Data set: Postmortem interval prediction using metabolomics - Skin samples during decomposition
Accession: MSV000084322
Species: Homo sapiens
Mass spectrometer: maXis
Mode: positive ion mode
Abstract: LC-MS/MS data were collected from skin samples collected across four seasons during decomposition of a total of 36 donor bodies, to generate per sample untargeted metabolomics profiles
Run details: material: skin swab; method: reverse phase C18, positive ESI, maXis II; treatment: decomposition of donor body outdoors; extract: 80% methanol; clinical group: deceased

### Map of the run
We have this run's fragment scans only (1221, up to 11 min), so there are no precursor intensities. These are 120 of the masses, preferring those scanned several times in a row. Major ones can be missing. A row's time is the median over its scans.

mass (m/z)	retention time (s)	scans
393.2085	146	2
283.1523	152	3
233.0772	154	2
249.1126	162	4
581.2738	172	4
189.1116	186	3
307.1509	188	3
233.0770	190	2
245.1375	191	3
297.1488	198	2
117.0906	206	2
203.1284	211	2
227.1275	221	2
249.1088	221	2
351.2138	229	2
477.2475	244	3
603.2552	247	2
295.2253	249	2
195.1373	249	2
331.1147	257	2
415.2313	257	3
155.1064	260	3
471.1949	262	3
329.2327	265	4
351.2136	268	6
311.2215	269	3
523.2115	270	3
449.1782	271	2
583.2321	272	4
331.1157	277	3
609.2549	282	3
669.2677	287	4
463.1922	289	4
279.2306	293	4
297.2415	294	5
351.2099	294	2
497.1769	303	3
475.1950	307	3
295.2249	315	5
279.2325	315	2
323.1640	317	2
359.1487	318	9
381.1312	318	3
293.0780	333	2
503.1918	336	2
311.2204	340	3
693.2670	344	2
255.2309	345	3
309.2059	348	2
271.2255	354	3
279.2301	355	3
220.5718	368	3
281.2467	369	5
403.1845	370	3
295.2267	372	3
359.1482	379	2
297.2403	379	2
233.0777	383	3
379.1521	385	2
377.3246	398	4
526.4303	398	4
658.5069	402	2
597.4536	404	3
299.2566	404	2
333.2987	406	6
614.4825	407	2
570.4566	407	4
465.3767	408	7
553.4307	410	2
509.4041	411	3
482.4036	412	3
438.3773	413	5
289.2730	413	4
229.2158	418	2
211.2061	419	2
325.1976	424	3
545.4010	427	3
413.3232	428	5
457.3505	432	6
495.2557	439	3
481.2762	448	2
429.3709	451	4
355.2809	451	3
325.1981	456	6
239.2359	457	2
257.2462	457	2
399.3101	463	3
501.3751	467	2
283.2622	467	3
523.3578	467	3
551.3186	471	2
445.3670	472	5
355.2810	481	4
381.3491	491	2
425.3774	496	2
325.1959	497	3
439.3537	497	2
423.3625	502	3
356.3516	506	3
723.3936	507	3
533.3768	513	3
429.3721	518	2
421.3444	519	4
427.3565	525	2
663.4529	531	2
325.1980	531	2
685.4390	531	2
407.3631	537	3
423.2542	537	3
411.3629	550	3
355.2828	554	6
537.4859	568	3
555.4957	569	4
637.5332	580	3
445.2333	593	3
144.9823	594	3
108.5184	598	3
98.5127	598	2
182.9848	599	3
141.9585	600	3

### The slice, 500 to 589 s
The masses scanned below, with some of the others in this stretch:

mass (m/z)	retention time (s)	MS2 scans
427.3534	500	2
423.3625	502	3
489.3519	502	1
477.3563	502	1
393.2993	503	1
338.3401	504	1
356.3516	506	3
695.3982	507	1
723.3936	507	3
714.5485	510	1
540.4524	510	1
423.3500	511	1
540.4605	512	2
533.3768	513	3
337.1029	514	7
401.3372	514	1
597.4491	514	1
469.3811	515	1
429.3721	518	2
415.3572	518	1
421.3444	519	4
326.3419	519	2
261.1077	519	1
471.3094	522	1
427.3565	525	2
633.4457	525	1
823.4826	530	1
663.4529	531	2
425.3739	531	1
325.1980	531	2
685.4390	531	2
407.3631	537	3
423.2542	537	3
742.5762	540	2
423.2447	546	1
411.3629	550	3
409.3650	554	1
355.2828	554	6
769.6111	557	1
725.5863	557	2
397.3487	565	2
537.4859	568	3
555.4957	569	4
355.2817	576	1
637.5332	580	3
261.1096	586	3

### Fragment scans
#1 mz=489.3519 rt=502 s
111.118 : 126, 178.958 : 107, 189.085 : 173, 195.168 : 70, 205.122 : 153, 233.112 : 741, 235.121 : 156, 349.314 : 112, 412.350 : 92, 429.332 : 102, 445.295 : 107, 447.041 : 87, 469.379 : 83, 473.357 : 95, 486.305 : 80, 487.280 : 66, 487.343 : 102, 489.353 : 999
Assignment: Ion formula C28H50NaO5+; adduct and structure open. A better scan would help confirm this.

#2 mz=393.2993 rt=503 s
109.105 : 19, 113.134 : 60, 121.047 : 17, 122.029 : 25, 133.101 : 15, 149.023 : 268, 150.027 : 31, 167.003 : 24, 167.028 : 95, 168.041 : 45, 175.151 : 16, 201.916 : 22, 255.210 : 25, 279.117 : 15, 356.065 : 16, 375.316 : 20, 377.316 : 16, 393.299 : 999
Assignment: Best ion formula, uncertain: C24H41O4+. A better scan would help confirm this. (p = 0.79).
Peak assignments:
- 113.134 C8H17+
- 133.101 C10H13+
- 149.023 C8H5O3+
- 393.299 precursor

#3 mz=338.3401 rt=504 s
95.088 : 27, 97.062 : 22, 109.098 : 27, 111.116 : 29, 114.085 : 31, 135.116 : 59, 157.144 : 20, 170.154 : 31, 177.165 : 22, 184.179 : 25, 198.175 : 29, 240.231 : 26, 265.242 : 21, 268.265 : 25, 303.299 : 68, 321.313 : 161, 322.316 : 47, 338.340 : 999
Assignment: Likely the lipid FA 22:1 amide (C22H43NO, [M+H]+).

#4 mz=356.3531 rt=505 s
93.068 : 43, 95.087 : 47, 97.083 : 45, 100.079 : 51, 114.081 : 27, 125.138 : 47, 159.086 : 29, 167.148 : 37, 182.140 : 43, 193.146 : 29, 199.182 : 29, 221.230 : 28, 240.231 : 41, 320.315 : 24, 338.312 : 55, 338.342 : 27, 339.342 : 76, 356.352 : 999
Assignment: Ion formula C22H46NO2+; adduct and structure open. A better scan would help confirm this.

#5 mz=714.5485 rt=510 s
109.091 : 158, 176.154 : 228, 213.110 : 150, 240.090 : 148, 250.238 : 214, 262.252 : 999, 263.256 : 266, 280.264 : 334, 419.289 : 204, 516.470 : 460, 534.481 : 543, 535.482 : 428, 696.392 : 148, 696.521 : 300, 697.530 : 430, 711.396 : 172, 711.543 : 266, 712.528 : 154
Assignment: Likely the lipid HexCer 34:2;O3 (C40H75NO9, [M+H]+). (p = 0.74).
Peak assignments:
- 213.110 C11H17O4+
- 262.252 C18H32N+
- 280.264 C18H34NO+
- 535.482 C38H63O+
- 697.530 C40H73O9+ loss of NH3

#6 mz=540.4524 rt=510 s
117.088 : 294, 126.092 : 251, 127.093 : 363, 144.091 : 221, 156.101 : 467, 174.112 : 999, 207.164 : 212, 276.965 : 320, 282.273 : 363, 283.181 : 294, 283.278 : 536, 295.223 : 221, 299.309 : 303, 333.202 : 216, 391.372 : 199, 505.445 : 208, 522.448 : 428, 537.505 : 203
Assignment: Best ion formula, uncertain: C32H60NO5+. The selected precursor is its M+2 isotope peak.

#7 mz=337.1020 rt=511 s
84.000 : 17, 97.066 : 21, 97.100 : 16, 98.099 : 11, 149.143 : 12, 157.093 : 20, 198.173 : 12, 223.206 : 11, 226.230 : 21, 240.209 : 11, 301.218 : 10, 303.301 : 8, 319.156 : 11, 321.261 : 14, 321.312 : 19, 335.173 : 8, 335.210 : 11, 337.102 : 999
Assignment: Ion formula C18H18NaO5+; adduct and structure open. Another ion of the same compound would help confirm this.

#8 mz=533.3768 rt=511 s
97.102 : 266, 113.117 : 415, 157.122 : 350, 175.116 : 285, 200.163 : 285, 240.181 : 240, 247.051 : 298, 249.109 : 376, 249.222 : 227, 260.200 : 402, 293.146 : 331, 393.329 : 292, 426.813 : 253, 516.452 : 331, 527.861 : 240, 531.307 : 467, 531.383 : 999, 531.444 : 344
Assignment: Best ion formula, uncertain: C30H54NaO6+. Another ion of the same compound would help confirm this.

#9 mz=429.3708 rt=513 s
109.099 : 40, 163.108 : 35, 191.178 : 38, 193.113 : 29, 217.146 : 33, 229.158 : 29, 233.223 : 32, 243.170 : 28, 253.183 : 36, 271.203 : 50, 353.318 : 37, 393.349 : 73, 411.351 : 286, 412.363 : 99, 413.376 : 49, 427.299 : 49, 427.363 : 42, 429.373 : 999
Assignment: Best ion formula, uncertain: C29H49O2+. A better scan would help confirm this.

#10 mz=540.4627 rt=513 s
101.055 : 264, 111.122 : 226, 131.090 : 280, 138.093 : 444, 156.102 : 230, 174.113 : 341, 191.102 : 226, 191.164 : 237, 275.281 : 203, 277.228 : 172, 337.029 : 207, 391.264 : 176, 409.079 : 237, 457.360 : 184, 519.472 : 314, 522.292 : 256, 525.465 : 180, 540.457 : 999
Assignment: Best ion formula, uncertain: C32H62NO5+. Another ion of the same compound would help confirm this. Some main peaks are unassigned, so the spectrum may be mixed.

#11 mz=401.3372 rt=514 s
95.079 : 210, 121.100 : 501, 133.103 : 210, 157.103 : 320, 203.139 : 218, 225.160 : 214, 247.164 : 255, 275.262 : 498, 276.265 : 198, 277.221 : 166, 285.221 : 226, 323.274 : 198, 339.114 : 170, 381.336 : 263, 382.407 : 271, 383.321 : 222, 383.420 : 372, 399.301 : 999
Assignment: Best ion formula, uncertain: C27H45O2+. A better scan would help confirm this. Some main peaks are unassigned, so the spectrum may be mixed.

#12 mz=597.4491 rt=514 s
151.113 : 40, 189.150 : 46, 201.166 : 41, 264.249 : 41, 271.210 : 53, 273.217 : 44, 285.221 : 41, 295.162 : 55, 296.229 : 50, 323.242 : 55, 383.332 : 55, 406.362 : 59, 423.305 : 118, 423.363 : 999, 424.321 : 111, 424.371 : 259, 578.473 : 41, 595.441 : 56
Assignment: Best ion formula, uncertain: C38H61O5+. (p = 0.59).
Peak assignments:
- 189.150 C10H21O3+
- 201.166 C15H21+
- 285.221 C20H29O+
- 383.332 C27H43O+
- 423.363 C30H47O+
Candidates for C38H60O5 [M+H]+, with the chance of each:
- 0.13 C=C(C)C1CCC2(C=O)CCC3(C)C(CCC4C5(C)CCC(OC(=O)CC(C)(C)CC(=O)OC)C(C)(C)C5CCC43C)C12
- 0.87 other

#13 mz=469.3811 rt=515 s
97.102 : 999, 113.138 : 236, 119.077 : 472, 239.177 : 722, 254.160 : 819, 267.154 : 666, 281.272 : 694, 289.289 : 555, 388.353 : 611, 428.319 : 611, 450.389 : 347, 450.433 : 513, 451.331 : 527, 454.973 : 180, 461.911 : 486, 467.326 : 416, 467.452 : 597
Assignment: Best ion formula, uncertain: C26H54NaO5+. Another ion of the same compound would help confirm this.

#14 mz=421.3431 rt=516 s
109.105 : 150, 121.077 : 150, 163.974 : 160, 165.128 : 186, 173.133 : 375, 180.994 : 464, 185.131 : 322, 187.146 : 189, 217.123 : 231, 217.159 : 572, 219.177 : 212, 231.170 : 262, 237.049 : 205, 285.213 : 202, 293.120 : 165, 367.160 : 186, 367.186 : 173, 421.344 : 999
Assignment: Best ion formula, uncertain: C30H45O+. A better scan would help confirm this. Some main peaks are unassigned, so the spectrum may be mixed.

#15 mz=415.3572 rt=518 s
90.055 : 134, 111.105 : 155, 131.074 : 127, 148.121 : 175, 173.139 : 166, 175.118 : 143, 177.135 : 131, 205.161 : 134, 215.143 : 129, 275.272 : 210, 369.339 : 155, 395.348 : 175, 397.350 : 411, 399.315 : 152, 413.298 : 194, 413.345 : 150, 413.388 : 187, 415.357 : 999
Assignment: Best ion formula, uncertain: C28H47O2+.

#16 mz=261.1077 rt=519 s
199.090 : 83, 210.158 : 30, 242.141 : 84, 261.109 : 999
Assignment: Best ion formula, uncertain: C13H18NaO4+. Another ion of the same compound would help confirm this.

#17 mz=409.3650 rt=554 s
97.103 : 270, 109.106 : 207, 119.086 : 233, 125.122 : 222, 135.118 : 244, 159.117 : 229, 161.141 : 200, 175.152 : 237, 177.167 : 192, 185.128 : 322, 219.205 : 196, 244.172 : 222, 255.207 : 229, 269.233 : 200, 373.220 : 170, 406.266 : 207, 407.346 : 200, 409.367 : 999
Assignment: Low-mass fragments fit 161.141 C6H17N4O+, 135.118 C10H15+, 97.103 C7H13+.

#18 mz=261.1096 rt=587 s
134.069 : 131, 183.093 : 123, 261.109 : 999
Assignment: Ion C13H18NaO4+, likely [M+Na]+ of C13H18O4; structure open. (p = 0.91) Class: Benzene and substituted derivatives. Another ion of the same compound would help confirm this.

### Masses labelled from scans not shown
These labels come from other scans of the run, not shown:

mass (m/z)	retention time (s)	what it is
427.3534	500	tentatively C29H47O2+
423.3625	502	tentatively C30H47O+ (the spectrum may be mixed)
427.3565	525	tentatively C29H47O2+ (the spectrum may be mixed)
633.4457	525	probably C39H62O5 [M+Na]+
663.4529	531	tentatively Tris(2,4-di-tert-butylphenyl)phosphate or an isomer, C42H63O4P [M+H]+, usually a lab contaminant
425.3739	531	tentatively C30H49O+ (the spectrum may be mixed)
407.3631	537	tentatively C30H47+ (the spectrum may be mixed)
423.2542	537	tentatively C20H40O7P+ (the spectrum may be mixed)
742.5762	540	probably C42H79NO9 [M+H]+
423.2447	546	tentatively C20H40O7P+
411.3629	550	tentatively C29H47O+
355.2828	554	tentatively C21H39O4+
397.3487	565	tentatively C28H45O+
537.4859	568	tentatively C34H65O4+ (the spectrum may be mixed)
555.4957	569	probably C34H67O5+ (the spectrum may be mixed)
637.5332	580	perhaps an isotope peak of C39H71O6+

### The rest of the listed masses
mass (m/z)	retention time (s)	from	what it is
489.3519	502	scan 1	probably C28H50NaO5+
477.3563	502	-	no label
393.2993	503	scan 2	tentatively C24H41O4+
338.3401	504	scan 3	likely FA 22:1 amide, C22H43NO [M+H]+, usually a lab contaminant
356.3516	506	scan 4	probably C22H46NO2+
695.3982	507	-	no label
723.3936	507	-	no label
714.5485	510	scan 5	likely HexCer 34:2;O3, C40H75NO9 [M+H]+
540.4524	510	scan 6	perhaps an isotope peak of C32H60NO5+
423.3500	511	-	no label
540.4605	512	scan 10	tentatively C32H62NO5+ (the spectrum may be mixed)
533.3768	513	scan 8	tentatively C30H54NaO6+
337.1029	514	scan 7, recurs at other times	probably C18H18NaO5+ (perhaps background, or a peak's tail)
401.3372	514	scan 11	tentatively C27H45O2+ (the spectrum may be mixed)
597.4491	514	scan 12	tentatively C38H61O5+
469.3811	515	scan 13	tentatively C26H54NaO5+
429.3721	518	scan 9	tentatively C29H49O2+
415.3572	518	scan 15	tentatively C28H47O2+
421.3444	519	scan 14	tentatively C30H45O+ (the spectrum may be mixed)
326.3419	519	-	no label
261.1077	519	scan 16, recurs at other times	tentatively C13H18NaO4+ (perhaps background, or a peak's tail)
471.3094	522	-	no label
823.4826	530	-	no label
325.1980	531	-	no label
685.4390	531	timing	probably [M+Na]+ of the molecule that gives 663.4529 (tentatively Tris(2,4-di-tert-butylphenyl)phosphate or an isomer), usually a lab contaminant
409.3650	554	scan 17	no label
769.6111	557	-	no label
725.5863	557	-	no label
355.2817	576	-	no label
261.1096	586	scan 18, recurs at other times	probably C13H18O4 [M+Na]+ (perhaps background, or a peak's tail)

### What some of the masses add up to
- At 531 s, 2 masses probably come from one molecule, tentatively Tris(2,4-di-tert-butylphenyl)phosphate or an isomer (C42H63O4P), usually a lab contaminant: 663.4529 [M+H]+ and 685.4390 [M+Na]+.